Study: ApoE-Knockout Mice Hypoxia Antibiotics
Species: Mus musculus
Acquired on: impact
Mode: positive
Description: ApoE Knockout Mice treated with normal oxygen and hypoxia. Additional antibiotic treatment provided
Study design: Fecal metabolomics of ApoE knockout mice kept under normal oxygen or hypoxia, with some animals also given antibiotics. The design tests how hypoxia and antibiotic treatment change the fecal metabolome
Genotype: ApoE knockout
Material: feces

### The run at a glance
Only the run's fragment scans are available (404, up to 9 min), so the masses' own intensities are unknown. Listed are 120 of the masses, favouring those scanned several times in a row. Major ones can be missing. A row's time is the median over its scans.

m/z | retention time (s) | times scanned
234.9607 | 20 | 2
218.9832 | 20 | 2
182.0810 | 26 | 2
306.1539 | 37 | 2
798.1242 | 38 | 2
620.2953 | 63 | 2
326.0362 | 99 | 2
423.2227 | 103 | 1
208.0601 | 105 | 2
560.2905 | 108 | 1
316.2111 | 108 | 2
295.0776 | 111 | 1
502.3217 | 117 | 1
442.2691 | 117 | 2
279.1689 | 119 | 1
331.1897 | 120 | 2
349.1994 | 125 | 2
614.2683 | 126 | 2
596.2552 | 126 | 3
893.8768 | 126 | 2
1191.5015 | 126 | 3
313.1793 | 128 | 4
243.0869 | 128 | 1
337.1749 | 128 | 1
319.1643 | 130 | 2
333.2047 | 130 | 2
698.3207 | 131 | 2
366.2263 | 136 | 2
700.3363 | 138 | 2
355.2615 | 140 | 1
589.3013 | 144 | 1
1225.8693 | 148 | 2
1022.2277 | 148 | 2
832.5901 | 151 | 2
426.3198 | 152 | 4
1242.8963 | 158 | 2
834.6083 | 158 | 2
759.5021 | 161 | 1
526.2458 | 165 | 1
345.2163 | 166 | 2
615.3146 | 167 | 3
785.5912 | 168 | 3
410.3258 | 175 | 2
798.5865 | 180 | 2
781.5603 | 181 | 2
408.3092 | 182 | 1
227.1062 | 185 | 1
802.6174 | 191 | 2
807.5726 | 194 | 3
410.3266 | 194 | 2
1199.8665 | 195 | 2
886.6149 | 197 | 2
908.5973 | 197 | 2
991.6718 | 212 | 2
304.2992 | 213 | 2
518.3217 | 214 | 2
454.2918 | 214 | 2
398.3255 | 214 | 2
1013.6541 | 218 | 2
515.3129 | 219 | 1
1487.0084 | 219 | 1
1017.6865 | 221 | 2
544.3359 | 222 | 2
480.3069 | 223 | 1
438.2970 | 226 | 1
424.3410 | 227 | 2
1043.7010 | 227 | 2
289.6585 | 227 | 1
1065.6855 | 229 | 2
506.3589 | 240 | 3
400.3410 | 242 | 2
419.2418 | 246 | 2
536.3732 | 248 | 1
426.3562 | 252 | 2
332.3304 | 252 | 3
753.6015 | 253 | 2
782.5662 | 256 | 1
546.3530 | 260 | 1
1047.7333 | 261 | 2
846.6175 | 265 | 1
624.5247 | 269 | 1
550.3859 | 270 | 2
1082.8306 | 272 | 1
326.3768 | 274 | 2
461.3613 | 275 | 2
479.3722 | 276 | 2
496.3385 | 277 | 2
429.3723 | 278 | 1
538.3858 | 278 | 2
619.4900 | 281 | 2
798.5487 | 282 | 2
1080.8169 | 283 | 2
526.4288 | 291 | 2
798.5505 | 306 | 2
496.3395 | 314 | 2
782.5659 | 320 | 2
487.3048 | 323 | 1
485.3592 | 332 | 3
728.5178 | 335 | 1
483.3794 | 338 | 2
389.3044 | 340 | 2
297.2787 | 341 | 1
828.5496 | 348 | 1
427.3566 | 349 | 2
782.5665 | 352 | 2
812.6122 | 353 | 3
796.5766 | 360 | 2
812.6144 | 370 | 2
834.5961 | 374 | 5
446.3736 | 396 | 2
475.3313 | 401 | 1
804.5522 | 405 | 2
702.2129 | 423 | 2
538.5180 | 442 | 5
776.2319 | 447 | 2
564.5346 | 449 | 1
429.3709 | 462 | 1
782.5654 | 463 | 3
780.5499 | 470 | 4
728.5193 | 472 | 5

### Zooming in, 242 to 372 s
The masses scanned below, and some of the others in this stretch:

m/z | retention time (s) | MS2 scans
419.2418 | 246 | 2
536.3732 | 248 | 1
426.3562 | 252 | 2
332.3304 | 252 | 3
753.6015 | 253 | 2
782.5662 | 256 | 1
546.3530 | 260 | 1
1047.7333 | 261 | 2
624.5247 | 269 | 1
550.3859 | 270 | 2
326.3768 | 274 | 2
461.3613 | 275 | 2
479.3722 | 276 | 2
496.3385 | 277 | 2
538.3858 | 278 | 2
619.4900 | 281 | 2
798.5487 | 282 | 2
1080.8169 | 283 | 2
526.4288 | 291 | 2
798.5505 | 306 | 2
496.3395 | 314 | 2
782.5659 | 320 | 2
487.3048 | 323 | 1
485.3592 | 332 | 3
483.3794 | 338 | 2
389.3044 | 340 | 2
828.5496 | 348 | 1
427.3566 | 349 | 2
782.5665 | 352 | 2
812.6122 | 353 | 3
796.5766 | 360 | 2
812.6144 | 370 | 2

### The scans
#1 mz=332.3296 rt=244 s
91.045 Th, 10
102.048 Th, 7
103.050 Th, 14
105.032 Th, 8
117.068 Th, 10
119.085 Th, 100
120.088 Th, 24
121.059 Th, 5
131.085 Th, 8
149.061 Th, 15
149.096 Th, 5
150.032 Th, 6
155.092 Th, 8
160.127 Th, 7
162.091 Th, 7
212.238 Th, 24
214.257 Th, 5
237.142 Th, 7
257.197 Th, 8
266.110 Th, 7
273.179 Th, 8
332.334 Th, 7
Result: Likely Benzyl-dimethyl-tetradecylammonium, CCCCCCCCCCCCCC[N+](C)(C)Cc1ccccc1 or a close isomer (C23H42N, [M]+). This scan alone may not settle the call. Confidence 0.90.
Assigned peaks:
- 332.334: precursor
- 212.238: C14H30N+
- 131.085: C10H11+
- 119.085: C9H11+
- 117.068: C9H9+

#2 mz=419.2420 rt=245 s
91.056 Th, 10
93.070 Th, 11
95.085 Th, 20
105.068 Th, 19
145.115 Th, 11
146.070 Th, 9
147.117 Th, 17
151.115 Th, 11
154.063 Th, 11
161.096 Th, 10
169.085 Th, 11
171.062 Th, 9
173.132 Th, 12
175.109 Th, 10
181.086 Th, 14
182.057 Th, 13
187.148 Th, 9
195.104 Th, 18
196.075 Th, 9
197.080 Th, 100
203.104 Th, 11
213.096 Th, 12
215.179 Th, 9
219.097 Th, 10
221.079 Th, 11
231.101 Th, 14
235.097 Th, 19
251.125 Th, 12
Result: Best ion formula, uncertain: C24H35O6+. Confidence 0.86.
Structure candidates for C24H34O6 [M+H]+, most likely first:
- CC(C)C1=CC23CCC4C(C)(C(=O)O)CCCC4(C)C2CC1C(C(=O)O)C3C(=O)O (9%)
- Hellebrigenol, CC12CCC3C(CCC4(O)CC(O)CCC34CO)C1(O)CCC2c1ccc(=O)oc1 (3%)
- something else (88%)
Assigned peaks:
- 231.101: C14H15O3+
- 221.079: C12H13O4+
- 215.179: C16H23+
- 203.104: C13H15O2+
- 197.080: C10H13O4+
- 187.148: C14H19+
- 182.057: C9H10O4+•
- 181.086: C10H13O3+
- 173.132: C13H17+
- 169.085: C9H13O3+
- 161.096: C11H13O+
- 154.063: C8H10O3+•
- 147.117: C11H15+
- 95.085: C7H11+
- 93.070: C7H9+

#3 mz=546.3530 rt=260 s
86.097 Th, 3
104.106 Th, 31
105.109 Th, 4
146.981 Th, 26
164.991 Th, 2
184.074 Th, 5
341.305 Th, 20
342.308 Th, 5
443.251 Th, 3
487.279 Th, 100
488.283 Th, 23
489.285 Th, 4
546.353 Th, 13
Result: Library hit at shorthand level: LPC 18:0 | C26H54NO7P | [M+Na]+.
Assigned peaks:
- 546.353: precursor
- 487.279: C23H45NaO7P+ (loss of C3H9N)
- 341.305: C21H41O3+
- 146.981: C2H5NaO4P+
- 104.106: C5H14NO+
- 86.097: C5H12N+

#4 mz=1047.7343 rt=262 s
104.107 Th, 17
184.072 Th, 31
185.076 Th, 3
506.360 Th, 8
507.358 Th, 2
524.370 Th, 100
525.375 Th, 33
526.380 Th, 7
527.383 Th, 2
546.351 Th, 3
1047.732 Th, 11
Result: Appears at about the same time as scan 3, and together they fit one molecule, C26H54NO7P, as [M+Na]+ there and [2M+H]+ here. So this ion is probably C52H109N2O14P2+.

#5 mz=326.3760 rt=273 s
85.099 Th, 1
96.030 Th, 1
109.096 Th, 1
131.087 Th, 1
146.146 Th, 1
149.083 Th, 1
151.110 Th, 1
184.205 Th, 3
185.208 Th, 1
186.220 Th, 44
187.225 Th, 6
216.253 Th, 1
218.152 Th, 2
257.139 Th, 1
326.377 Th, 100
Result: Likely Didecyl-dimethylammonium, CCCCCCCCCC[N+](C)(C)CCCCCCCCCC or a close isomer (C22H48N, [M]+). This scan alone may not settle the call. Confidence 0.84.
Assigned peaks:
- 326.377: precursor
- 186.220: C12H28N+
- 184.205: C12H26N+

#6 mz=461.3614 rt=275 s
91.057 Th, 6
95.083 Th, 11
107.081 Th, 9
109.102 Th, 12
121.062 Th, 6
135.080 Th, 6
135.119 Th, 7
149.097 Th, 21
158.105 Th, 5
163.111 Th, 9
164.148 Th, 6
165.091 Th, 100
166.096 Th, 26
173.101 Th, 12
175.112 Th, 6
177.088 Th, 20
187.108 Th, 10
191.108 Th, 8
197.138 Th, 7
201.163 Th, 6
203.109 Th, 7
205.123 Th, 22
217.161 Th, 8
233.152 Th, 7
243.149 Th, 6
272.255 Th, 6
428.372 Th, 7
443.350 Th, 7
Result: Ion C29H49O4+, likely [M+H]+ of C29H48O4; structure open.

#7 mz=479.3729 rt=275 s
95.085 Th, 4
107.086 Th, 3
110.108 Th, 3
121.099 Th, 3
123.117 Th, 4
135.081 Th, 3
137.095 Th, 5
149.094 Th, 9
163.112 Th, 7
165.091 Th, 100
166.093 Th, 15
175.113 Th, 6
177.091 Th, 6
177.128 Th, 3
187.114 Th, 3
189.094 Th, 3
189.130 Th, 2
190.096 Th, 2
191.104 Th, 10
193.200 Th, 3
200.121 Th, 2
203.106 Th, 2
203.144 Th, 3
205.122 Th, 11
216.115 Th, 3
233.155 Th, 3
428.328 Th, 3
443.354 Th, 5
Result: Ion C29H51O5+, likely [M+H]+ of C29H50O5; structure open. This scan alone may not settle the call. Confidence 0.91.
Structure candidates for C29H50O5 [M+H]+, most likely first:
- Cc1c(C)c2c(c(C)c1O)CCC(C)(CCCC(C)CCCC(C)(O)CCC(O)C(C)(C)O)O2 (26%)
- Cc1c(C)c2c(c(C)c1O)CCC(C)(CCCC(CO)CCCC(CO)CCCC(C)CO)O2 (8%)
- CCC(O)C(O)CCC(C)(O)CCCC(C)CCCC1(C)CCc2c(C)c(O)c(C)c(C)c2O1 (7%)
- something else (59%)
Assigned peaks:
- 205.122: C13H17O2+
- 177.091: C11H13O2+
- 165.091: C10H13O2+
- 137.095: C9H13O+

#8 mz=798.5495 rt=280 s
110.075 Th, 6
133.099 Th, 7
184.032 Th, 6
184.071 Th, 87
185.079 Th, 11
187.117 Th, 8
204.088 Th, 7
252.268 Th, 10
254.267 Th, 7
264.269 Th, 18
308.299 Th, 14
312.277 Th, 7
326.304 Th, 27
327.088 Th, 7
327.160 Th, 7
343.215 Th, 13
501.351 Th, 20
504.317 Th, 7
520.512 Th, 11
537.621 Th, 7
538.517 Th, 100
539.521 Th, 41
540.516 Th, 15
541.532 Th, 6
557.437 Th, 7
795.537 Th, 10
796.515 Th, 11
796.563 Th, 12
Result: A weak lead: PI-Cer 34:0;O3, C40H80NO12P, [M+H]+. Confidence 0.63.
Assigned peaks:
- 557.437: C32H61O7+
- 541.532: C38H69O+
- 538.517: C34H68NO3+
- 501.351: C24H54O8P+
- 343.215: C21H29NO3+•
- 326.304: C20H40NO2+
- 264.269: C18H34N+
- 252.268: C17H34N+

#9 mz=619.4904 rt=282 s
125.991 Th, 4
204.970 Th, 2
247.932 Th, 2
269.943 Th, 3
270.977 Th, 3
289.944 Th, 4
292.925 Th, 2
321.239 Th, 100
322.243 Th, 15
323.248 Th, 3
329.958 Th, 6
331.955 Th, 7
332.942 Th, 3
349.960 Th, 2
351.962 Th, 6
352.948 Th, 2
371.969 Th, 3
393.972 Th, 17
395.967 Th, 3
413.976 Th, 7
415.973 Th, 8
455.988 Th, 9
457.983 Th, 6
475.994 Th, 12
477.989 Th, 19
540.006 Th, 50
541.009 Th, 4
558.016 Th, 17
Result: Ion formula C36H68NaO6+; adduct and structure open. Much of the strong signal is not assigned to this ion.

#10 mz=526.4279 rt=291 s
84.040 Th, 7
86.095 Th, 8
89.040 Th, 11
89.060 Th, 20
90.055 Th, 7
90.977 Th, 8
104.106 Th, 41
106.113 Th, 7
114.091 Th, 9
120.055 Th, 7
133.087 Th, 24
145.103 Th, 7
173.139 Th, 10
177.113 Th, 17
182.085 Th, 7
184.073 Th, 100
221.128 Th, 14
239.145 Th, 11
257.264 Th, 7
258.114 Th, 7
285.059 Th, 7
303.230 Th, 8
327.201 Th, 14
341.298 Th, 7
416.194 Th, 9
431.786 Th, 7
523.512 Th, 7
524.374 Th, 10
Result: Fragments with one fitting formula: 114.091 C6H12NO+, 104.106 C5H14NO+, 90.055 C3H8NO2+, 89.060 C4H9O2+.

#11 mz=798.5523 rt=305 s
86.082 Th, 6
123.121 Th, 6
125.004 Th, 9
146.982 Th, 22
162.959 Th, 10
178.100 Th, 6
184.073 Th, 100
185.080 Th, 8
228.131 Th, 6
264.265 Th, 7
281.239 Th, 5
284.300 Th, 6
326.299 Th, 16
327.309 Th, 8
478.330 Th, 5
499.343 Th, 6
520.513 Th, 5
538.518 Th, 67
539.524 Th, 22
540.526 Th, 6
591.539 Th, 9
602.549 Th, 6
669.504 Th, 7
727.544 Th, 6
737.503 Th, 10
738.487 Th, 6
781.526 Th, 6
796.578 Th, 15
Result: A weak lead: PI-Cer 34:0;O3, C40H80NO12P, [M+H]+. Confidence 0.68.
Assigned peaks:
- 738.487: C37H73NO11P+ (loss of C3H8O)
- 727.544: C38H80O10P+ (loss of C2HNO2)
- 669.504: C35H74O9P+
- 602.549: C39H72NO3+
- 538.518: C34H68NO3+
- 185.080: C9H13O4+
- 184.073: C5H15NO4P+

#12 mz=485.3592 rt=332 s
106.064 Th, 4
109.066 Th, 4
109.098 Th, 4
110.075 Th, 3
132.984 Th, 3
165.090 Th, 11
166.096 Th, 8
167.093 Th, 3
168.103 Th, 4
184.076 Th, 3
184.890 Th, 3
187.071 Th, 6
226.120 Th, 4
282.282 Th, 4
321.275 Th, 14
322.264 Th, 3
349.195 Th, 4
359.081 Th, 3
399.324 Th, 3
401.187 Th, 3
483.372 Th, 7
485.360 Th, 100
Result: Best ion formula, uncertain: C29H50NaO4+. This ion alone may not settle the call.

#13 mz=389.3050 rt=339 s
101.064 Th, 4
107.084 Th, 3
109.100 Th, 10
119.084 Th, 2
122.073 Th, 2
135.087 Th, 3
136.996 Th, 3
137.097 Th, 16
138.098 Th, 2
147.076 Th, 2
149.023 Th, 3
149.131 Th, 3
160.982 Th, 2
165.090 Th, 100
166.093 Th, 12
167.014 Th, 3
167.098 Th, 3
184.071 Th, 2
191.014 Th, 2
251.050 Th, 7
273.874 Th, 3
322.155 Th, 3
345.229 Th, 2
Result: Ion C25H41O3+, likely [M+H]+ of C25H40O3; structure open. This scan alone may not settle the call. Confidence 0.74.
Structure candidates for C25H40O3 [M+H]+, most likely first:
- CC(=O)C(C)CCCC(C)CCCC1(C)CCc2c(C)c(O)c(C)c(C)c2O1 (32%)
- CCCCCCCCCCC1(C)CCc2c(C)c(OC(C)=O)c(C)c(C)c2O1 (3%)
- something else (65%)
Assigned peaks:
- 165.090: C10H13O2+
- 109.100: C8H13+

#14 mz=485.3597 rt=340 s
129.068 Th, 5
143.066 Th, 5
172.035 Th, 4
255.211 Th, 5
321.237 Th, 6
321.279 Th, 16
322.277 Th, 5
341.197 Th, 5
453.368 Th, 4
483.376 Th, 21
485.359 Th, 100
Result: Best ion formula, uncertain: C29H50NaO4+. This ion alone may not settle the call.

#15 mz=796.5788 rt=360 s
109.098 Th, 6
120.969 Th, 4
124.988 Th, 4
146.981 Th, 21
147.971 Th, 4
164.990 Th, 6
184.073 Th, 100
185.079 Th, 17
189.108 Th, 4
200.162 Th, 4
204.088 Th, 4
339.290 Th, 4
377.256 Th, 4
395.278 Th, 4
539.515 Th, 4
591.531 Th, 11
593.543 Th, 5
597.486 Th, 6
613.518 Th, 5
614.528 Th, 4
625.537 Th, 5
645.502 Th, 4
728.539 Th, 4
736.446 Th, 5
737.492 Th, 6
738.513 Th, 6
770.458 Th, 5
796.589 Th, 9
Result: Best ion formula, uncertain: C45H83NO8P+.
Assigned peaks:
- 796.589: precursor
- 591.531: C38H71O4+
- 185.079: C9H13O4+
- 184.073: C5H15NO4P+

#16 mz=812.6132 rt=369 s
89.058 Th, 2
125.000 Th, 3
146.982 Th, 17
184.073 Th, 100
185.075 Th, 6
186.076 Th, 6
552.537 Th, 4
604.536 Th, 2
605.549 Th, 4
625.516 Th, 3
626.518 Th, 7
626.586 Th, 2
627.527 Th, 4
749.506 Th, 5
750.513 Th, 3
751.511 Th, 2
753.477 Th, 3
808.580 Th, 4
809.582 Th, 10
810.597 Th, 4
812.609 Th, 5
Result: [M+H]+ of PC 38:3, C46H86NO8P. This scan alone may not settle the call. Confidence 0.93.
Assigned peaks:
- 812.609: precursor
- 605.549: C39H73O4+
- 184.073: C5H15NO4P+

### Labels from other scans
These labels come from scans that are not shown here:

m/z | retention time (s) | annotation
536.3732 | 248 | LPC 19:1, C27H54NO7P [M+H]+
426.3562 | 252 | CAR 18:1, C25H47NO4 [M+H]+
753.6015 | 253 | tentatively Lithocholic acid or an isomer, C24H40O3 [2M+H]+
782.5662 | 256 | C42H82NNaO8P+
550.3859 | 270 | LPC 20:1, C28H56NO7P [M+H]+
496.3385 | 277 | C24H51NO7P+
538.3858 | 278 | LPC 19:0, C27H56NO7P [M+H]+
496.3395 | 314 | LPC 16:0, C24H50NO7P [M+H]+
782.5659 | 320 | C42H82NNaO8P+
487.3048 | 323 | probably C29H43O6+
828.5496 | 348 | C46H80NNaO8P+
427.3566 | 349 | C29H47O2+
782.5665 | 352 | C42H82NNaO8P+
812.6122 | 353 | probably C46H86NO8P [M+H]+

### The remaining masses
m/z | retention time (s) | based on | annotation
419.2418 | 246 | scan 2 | tentatively C24H35O6+
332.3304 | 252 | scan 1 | likely Benzyl-dimethyl-tetradecylammonium or an isomer, C23H42N [M]+, usually a lab contaminant
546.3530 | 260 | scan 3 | putatively LPC 18:0, C26H54NO7P [M+Na]+
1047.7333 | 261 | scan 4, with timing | probably [2M+H]+ of the molecule that gives 546.3530 (putatively LPC 18:0)
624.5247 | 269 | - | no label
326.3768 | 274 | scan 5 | likely Didecyl-dimethylammonium or an isomer, C22H48N [M]+, usually a lab contaminant
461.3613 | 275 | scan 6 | probably C29H48O4 [M+H]+
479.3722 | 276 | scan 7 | probably C29H50O5 [M+H]+
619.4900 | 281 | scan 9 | probably C36H68NaO6+ (the spectrum may be mixed)
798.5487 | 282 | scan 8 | tentatively PI-Cer 34:0;O3, C40H80NO12P [M+H]+
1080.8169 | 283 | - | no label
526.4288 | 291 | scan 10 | no label
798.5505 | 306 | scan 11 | tentatively PI-Cer 34:0;O3, C40H80NO12P [M+H]+
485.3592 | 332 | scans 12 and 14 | tentatively C29H50NaO4+
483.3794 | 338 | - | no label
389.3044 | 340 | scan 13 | probably C25H40O3 [M+H]+
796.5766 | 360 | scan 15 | tentatively C45H83NO8P+
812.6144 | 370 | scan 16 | likely PC 38:3, C46H86NO8P [M+H]+

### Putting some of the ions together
- At 260 s, 2 masses probably come from one molecule, putatively LPC 18:0 (C26H54NO7P): 546.3530 [M+Na]+ and 1047.7333 [2M+H]+.